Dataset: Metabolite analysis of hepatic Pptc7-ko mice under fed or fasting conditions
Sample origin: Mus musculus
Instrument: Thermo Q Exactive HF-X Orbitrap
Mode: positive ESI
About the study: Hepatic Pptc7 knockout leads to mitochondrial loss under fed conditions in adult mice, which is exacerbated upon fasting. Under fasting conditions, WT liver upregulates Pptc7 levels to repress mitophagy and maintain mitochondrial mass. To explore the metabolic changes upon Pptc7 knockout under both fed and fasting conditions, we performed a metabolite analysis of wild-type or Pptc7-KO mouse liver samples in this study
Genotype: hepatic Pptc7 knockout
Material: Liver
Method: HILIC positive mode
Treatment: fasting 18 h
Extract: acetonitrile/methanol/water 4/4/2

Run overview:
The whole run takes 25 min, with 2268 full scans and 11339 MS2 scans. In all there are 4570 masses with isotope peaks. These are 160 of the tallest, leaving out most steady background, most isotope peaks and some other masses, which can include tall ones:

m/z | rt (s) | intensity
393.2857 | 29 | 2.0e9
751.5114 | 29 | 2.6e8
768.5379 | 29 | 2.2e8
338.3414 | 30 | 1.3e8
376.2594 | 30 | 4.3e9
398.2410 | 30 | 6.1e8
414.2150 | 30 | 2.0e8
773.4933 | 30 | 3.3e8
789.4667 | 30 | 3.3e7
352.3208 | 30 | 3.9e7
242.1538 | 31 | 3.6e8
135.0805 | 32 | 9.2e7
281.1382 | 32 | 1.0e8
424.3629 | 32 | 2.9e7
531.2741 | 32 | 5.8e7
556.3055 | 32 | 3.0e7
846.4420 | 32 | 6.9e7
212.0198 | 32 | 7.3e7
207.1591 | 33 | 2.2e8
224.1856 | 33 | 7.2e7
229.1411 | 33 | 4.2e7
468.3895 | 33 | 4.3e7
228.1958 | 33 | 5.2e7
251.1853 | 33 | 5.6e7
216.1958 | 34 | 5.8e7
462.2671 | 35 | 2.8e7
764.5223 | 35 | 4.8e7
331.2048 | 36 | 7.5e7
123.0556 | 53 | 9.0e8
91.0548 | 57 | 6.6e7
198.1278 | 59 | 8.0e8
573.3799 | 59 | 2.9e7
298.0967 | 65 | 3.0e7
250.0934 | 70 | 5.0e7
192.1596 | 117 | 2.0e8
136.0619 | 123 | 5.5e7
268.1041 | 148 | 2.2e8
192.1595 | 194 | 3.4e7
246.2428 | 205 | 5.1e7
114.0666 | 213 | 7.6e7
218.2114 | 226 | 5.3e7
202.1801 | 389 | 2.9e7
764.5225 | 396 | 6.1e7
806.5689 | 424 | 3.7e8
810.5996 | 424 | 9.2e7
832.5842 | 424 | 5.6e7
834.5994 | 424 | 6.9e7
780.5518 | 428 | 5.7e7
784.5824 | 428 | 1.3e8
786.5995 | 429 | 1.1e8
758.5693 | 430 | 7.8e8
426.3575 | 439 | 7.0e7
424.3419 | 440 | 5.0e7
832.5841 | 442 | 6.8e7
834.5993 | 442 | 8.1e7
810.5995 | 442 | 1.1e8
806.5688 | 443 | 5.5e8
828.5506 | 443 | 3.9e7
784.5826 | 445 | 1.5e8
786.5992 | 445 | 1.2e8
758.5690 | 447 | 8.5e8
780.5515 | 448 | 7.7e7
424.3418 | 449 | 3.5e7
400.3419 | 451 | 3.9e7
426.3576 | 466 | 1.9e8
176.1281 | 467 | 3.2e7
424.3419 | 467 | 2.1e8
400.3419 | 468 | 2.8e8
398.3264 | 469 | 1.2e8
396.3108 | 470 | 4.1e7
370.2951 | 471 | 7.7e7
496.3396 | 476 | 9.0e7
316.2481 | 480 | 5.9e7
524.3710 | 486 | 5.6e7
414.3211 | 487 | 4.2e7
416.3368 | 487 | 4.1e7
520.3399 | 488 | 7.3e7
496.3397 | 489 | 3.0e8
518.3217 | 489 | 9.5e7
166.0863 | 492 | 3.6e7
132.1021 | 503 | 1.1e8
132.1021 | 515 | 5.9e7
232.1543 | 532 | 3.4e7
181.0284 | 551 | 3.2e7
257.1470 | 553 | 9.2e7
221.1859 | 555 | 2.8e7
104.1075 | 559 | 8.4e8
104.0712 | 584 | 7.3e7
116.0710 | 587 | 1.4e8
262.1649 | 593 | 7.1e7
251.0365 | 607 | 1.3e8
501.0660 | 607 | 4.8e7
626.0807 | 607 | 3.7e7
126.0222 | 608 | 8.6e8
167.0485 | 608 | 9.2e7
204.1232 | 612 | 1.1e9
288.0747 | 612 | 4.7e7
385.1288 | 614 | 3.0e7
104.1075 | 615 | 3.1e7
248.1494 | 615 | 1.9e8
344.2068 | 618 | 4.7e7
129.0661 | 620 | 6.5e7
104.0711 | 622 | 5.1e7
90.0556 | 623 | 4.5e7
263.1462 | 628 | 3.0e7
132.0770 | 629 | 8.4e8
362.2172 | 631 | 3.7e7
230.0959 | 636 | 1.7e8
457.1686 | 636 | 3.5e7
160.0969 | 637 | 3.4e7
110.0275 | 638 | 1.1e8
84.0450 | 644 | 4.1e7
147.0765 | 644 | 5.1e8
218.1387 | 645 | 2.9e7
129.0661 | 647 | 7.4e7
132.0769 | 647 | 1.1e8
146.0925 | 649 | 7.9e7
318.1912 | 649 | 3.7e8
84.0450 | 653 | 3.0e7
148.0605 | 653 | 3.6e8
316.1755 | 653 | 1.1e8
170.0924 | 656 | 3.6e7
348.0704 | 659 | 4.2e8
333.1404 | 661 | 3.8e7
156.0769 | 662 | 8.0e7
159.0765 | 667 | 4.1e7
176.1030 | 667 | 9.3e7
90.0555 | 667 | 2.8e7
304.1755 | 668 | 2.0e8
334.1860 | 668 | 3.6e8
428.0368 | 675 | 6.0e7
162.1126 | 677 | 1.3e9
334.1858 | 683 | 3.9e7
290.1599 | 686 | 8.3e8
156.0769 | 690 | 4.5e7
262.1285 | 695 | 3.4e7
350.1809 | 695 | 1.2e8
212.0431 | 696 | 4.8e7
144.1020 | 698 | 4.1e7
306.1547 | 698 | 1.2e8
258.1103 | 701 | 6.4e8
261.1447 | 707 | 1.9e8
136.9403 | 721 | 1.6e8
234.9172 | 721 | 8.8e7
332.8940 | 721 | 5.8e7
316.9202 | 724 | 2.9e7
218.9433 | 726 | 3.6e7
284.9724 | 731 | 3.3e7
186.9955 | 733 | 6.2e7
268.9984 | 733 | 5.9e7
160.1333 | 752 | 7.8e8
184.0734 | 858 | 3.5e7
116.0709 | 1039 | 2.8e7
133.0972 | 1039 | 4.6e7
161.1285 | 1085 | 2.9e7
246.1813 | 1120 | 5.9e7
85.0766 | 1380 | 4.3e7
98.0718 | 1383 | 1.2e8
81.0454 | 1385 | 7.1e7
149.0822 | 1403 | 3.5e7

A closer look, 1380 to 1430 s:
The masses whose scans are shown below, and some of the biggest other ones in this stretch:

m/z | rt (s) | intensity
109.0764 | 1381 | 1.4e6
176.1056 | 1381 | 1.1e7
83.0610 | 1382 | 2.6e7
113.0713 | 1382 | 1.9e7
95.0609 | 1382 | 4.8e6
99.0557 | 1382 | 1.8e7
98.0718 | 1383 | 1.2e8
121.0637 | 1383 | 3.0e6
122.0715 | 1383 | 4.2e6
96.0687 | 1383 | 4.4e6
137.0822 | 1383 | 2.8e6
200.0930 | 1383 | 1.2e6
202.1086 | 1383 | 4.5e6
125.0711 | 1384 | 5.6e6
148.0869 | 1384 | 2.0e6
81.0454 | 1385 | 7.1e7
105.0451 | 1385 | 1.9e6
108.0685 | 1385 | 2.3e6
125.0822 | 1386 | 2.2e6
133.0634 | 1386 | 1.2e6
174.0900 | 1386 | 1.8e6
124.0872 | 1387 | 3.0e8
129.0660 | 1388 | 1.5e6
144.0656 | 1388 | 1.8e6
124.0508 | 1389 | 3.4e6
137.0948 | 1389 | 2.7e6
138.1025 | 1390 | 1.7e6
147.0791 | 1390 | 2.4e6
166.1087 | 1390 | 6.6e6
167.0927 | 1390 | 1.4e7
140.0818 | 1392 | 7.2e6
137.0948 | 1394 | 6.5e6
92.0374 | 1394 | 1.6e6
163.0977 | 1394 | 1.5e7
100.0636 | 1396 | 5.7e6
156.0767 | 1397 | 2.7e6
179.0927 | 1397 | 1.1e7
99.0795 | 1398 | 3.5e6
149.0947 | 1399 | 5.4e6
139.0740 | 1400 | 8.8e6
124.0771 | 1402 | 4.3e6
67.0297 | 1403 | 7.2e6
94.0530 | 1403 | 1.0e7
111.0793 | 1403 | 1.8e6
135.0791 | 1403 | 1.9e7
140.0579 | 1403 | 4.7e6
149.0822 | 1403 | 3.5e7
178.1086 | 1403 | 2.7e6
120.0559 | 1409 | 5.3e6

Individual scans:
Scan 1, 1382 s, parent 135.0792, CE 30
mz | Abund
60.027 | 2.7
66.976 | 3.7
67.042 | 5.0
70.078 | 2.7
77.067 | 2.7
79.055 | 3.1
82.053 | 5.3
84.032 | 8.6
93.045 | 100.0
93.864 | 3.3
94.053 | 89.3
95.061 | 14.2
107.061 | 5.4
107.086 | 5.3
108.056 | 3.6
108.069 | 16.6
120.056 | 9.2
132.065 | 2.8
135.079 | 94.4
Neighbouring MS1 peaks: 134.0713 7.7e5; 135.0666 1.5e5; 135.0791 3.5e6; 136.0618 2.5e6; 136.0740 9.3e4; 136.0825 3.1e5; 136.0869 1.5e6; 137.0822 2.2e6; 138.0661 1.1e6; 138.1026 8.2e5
Losses from the precursor: HCN to 108.069. Low-mass fragments fit 120.056 C6H6N3+, 107.086 C8H11+, 107.061 C6H7N2+, 95.061 C5H7N2+, 93.045 C5H5N2+. No confident formula. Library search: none.

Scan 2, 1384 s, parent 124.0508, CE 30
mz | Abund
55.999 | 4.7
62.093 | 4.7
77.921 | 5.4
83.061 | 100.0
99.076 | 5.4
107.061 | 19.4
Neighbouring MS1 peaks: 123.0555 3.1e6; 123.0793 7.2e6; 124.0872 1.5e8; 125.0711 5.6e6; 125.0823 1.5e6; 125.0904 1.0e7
No confident formula. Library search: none. The spectrum may be mixed.

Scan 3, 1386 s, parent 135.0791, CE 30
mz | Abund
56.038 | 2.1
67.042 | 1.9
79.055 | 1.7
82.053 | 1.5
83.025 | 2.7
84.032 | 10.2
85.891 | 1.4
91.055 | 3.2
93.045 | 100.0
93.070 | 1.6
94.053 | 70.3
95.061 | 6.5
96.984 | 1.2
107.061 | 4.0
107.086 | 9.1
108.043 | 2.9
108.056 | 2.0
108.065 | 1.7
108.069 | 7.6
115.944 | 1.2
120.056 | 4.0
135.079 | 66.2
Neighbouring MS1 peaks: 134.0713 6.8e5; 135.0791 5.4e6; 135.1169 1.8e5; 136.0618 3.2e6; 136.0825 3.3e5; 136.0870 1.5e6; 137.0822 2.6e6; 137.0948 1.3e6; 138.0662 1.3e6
Low-mass fragments fit 107.086 C8H11+, 95.061 C5H7N2+, 93.045 C5H5N2+. No confident formula. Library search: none.

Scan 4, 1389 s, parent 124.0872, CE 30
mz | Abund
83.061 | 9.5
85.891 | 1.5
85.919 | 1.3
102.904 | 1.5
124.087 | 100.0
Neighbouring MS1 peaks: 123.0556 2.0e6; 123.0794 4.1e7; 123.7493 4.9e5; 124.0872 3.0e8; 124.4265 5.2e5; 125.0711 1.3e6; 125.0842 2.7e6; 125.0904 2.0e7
The ion is C6H10N3+. A better scan would help confirm this. (p = 0.98).
Peak formulas, by exact mass:
m/z 83.061 C4H7N2+ (C2H3N lost)
m/z 124.087 C6H10N3+ precursor

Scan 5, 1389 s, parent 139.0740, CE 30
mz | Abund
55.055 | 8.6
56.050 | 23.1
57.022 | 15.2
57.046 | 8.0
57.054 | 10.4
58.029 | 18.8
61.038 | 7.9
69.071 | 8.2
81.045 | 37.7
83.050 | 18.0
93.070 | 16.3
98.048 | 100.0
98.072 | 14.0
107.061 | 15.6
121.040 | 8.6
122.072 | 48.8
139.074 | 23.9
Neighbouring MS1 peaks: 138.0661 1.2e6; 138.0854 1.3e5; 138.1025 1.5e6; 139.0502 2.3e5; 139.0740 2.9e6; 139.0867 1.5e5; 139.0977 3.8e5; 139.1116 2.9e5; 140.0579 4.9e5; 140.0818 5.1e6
Low-mass fragments fit 122.072 C6H8N3+, 107.061 C6H7N2+, 98.072 C4H8N3+, 93.070 C7H9+, 83.050 C5H7O+, 81.045 C4H5N2+. No confident formula. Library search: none.

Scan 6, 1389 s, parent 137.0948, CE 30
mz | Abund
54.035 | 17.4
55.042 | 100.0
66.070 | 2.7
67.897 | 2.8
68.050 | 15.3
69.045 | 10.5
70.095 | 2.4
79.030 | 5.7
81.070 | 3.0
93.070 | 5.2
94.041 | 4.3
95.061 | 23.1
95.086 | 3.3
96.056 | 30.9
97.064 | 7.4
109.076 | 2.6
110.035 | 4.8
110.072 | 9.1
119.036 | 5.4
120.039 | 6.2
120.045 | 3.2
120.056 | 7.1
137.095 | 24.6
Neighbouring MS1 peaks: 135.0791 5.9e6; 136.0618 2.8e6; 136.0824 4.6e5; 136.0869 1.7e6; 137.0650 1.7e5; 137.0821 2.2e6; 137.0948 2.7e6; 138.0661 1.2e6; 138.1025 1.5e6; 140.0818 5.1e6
Low-mass fragments fit 110.072 C5H8N3+, 96.056 C4H6N3+, 95.061 C5H7N2+, 93.070 C7H9+, 79.030 C4H3N2+, 69.045 C3H5N2+. No confident formula. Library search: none. The spectrum may be mixed.

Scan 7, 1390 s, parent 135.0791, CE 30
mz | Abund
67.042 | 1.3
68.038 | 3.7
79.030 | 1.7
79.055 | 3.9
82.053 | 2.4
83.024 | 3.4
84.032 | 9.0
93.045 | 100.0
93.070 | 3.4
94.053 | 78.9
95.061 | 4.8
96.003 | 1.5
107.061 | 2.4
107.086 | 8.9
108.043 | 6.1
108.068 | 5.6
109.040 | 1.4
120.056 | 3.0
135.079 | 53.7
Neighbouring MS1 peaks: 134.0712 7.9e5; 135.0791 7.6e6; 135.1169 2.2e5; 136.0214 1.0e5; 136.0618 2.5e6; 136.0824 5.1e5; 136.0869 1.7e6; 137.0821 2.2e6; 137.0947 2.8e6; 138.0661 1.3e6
Low-mass fragments fit 107.086 C8H11+, 93.045 C5H5N2+. No confident formula. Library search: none.

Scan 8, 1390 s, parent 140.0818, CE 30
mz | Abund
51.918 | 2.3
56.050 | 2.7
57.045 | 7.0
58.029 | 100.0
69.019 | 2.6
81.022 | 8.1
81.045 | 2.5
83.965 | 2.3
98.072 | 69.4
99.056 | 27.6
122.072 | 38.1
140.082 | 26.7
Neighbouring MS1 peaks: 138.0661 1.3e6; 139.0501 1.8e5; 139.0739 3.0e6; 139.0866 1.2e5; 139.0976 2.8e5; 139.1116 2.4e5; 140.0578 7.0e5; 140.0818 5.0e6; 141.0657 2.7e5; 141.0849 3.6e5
Likely formula C6H9N3O ([M+H]+, ion C6H10N3O+). (p = 0.86).
Structure candidates for C6H9N3O [M+H]+, most likely first:
15% 2-methoxy-4,6-dimethyl-1,3,5-triazine, COc1nc(C)nc(C)n1
85% not listed
Peak formulas, by exact mass:
m/z 57.045 C2H5N2+ (C4H5NO lost)
m/z 58.029 C2H4NO+ (C4H6N2 lost)
m/z 98.072 C4H8N3+ (C2H2O lost)
m/z 99.056 C4H7N2O+ (C2H3N lost)
m/z 122.072 C6H8N3+ (H2O lost)
m/z 140.082 C6H10N3O+ precursor

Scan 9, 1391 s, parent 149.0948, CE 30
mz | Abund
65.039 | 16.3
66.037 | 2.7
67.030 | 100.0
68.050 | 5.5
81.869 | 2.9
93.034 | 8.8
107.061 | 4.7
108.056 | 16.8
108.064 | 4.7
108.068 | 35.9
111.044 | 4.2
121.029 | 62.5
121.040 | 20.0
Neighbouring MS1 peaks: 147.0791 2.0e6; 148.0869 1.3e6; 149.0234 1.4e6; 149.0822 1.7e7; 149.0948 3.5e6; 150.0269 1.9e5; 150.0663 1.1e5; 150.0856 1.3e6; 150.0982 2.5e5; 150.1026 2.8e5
Low-mass fragments fit 108.056 C5H6N3+, 93.034 C6H5O+, 65.039 C5H5+. No confident formula. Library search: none. The spectrum may be mixed.

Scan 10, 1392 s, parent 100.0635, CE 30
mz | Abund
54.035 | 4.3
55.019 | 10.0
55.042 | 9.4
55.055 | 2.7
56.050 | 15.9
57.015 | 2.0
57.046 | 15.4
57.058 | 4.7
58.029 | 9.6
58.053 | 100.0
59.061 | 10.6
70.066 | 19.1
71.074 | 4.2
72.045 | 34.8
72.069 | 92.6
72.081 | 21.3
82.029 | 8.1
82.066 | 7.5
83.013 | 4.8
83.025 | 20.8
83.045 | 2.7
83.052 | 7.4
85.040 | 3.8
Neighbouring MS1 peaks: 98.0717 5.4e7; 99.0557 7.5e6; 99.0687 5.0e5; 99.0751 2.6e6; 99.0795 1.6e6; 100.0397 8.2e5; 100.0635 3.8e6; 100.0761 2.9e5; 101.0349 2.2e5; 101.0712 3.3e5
Losses from the precursor: CO to 72.069, C2H2O to 58.053. Low-mass fragments fit 72.045 C3H6NO+. No confident formula. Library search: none.

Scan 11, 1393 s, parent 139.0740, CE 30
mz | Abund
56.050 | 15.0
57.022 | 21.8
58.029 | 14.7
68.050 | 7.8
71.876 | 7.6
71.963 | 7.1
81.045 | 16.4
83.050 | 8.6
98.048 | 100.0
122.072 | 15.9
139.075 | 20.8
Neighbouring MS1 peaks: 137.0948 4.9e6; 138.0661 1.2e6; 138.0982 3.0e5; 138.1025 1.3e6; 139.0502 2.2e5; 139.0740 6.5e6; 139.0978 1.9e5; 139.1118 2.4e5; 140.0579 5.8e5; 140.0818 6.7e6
Low-mass fragments fit 122.072 C6H8N3+, 81.045 C4H5N2+. No confident formula. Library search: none.

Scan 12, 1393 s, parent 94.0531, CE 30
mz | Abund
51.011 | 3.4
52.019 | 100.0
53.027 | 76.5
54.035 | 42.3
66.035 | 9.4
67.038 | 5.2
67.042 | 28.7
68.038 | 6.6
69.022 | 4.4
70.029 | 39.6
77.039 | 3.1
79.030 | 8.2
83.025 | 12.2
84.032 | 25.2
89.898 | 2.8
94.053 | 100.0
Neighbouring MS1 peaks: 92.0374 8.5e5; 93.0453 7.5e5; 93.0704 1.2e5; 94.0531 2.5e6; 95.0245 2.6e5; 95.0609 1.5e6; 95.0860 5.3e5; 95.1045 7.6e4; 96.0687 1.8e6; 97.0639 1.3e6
Losses from the precursor: HCN to 67.042. Low-mass fragments fit 79.030 C4H3N2+, 66.035 C4H4N+. No confident formula. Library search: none.

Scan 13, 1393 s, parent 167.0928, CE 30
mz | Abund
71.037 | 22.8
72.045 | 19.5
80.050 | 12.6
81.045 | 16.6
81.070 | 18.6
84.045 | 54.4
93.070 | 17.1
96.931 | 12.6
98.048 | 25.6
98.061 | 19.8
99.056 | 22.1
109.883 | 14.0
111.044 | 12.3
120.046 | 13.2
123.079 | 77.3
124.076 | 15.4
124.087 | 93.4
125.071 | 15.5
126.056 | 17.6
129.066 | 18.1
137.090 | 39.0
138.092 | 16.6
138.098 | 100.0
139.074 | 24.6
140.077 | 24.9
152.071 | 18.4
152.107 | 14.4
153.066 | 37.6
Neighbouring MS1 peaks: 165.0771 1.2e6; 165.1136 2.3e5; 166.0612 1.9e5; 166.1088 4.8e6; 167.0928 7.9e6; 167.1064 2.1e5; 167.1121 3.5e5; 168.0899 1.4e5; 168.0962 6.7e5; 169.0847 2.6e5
Likely formula C7H10N4O ([M+H]+, ion C7H11N4O+). (p = 0.89). Class: Organonitrogen compounds. A better scan would help confirm this.
Structure candidates for C7H10N4O [M+H]+, most likely first:
6% CC(=O)Nc1nc(C)nc(C)n1 (in silico)
5% CC(=O)Nc1nnc(C)c(C)n1 (in silico)
4% N-[6-(methylamino)pyrimidin-4-yl]acetamide, CNc1cc(NC(C)=O)ncn1
85% not listed
Peak formulas, by exact mass:
m/z 72.045 C3H6NO+ (C4H5N3 lost)
m/z 80.050 C5H6N+ (C2H5N3O lost)
m/z 81.045 C4H5N2+ (C3H6N2O lost)
m/z 84.045 C4H6NO+ (C3H5N3 lost)
m/z 98.061 C5H8NO+ (C2H3N3 lost)
m/z 99.056 C4H7N2O+ (C3H4N2 lost)
m/z 123.079 C6H9N3+•
m/z 124.087 C6H10N3+ (HNCO lost)
m/z 125.071 C6H9N2O+ (CH2N2 lost)
m/z 139.074 C6H9N3O+•
m/z 152.071 C6H8N4O+•

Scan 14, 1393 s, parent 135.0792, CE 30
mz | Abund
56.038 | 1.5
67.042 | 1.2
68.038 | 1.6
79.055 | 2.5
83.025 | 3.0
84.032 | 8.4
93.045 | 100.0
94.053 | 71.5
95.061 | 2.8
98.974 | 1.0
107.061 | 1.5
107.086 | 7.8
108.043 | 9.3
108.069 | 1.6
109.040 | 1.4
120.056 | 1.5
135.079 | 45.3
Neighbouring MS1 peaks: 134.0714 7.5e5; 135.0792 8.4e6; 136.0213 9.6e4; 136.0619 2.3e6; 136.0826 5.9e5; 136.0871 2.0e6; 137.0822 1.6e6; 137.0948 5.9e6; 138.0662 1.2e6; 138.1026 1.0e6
Low-mass fragments fit 107.086 C8H11+, 93.045 C5H5N2+. No confident formula. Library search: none.

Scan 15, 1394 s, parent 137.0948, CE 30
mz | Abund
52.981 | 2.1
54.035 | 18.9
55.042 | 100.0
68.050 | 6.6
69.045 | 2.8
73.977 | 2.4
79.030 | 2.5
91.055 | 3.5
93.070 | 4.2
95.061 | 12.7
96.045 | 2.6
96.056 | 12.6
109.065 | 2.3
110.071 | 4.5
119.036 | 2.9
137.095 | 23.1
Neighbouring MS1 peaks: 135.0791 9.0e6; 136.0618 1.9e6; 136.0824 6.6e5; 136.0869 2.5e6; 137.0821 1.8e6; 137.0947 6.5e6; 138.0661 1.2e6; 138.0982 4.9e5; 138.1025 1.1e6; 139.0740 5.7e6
Low-mass fragments fit 96.056 C4H6N3+, 95.061 C5H7N2+, 68.050 C4H6N+. No confident formula. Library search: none.

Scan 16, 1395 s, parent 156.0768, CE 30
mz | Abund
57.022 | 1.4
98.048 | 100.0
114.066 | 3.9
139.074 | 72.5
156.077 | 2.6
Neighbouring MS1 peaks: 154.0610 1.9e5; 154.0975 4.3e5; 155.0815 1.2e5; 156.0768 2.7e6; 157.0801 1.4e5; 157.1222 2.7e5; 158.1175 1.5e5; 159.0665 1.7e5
Likely formula C6H9N3O2 ([M+H]+, ion C6H10N3O2+). (p = 0.78).
Peak formulas, by exact mass:
m/z 139.074 C6H9N3O+•
m/z 156.077 C6H10N3O2+ precursor

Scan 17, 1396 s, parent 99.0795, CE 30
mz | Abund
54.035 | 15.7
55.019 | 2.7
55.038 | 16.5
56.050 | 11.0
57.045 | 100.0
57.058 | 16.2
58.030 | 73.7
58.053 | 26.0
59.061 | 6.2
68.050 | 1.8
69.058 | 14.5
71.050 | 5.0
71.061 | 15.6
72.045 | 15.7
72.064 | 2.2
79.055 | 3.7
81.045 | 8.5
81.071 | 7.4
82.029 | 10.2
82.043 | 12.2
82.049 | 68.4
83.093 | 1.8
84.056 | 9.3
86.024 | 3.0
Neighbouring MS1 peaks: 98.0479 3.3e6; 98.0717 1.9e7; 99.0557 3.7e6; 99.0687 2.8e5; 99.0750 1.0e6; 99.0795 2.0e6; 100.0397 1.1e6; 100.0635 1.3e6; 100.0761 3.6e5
Low-mass fragments fit 84.056 C3H6N3+, 81.071 C6H9+. No confident formula. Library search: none. The spectrum may be mixed.

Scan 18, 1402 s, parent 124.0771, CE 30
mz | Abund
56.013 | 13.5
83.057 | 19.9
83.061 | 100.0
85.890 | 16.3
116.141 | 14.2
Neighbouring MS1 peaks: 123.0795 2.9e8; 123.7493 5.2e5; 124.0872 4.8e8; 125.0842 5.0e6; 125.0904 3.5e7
Low-mass fragments fit 56.013 C2H2NO+. No confident formula. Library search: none. The spectrum may be mixed.

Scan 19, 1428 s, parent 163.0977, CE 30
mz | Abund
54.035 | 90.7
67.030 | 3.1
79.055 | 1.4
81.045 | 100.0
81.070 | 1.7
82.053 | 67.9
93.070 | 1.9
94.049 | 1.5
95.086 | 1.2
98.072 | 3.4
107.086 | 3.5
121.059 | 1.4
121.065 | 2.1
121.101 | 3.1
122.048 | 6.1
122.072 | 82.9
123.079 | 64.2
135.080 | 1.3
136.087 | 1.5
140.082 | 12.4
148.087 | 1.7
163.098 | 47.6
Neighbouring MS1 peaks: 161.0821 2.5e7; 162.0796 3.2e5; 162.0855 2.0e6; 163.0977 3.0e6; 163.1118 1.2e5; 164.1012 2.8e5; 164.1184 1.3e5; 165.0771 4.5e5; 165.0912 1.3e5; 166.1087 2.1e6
The ion is C8H11N4+. (p = 1.00).
Peak formulas, by exact mass:
m/z 54.035 C3H4N+
m/z 81.045 C4H5N2+ (C4H6N2 lost)
m/z 122.072 C6H8N3+ (C2H3N lost)
m/z 123.079 C6H9N3+•
m/z 163.098 C8H11N4+ precursor

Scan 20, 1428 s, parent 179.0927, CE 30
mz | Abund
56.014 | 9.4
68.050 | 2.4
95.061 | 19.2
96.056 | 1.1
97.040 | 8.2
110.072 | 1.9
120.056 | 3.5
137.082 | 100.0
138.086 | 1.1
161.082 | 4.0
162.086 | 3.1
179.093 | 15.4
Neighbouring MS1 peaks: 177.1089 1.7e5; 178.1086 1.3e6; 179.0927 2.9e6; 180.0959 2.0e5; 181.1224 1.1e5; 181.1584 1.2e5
The ion is C8H11N4O+. (p = 1.00).
Peak formulas, by exact mass:
m/z 56.014 C2H2NO+
m/z 95.061 C5H7N2+ (C3H4N2O lost)
m/z 97.040 C4H5N2O+ (C4H6N2 lost)
m/z 137.082 C6H9N4+ (C2H2O lost)
m/z 179.093 C8H11N4O+ precursor

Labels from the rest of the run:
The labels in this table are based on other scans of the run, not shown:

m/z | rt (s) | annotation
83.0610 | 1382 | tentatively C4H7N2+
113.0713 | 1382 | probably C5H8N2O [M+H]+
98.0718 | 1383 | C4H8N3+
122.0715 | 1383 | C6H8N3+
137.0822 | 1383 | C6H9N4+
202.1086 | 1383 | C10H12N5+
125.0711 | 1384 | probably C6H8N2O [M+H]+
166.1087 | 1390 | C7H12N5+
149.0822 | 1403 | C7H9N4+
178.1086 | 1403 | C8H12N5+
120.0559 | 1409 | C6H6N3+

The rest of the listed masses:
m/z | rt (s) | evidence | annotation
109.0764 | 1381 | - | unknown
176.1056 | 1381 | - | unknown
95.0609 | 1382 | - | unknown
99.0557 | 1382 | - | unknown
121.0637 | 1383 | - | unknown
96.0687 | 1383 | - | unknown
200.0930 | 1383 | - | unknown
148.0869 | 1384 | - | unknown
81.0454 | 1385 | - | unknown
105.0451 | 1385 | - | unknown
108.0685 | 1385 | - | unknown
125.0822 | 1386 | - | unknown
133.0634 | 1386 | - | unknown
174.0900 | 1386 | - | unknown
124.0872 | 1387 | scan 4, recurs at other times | probably C6H10N3+ (perhaps background, or a peak's tail)
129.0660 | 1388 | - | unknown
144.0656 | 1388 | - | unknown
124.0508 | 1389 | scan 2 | unknown
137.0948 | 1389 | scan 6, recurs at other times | unknown (perhaps background, or a peak's tail)
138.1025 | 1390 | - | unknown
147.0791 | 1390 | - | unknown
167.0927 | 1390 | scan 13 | probably C7H10N4O [M+H]+
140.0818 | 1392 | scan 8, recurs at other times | probably C6H9N3O [M+H]+ (perhaps background, or a peak's tail)
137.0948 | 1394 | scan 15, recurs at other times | unknown (perhaps background, or a peak's tail)
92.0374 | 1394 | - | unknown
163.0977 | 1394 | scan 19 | C8H11N4+
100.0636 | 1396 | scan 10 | unknown
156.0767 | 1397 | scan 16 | probably C6H9N3O2 [M+H]+
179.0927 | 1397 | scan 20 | C8H11N4O+
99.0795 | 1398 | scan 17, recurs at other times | unknown (perhaps background, or a peak's tail)
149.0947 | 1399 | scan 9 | unknown
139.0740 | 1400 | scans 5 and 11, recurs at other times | unknown (perhaps background, or a peak's tail)
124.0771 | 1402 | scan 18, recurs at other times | unknown (perhaps background, or a peak's tail)
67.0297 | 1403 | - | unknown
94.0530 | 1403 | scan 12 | unknown
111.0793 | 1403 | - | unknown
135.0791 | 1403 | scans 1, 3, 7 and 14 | unknown
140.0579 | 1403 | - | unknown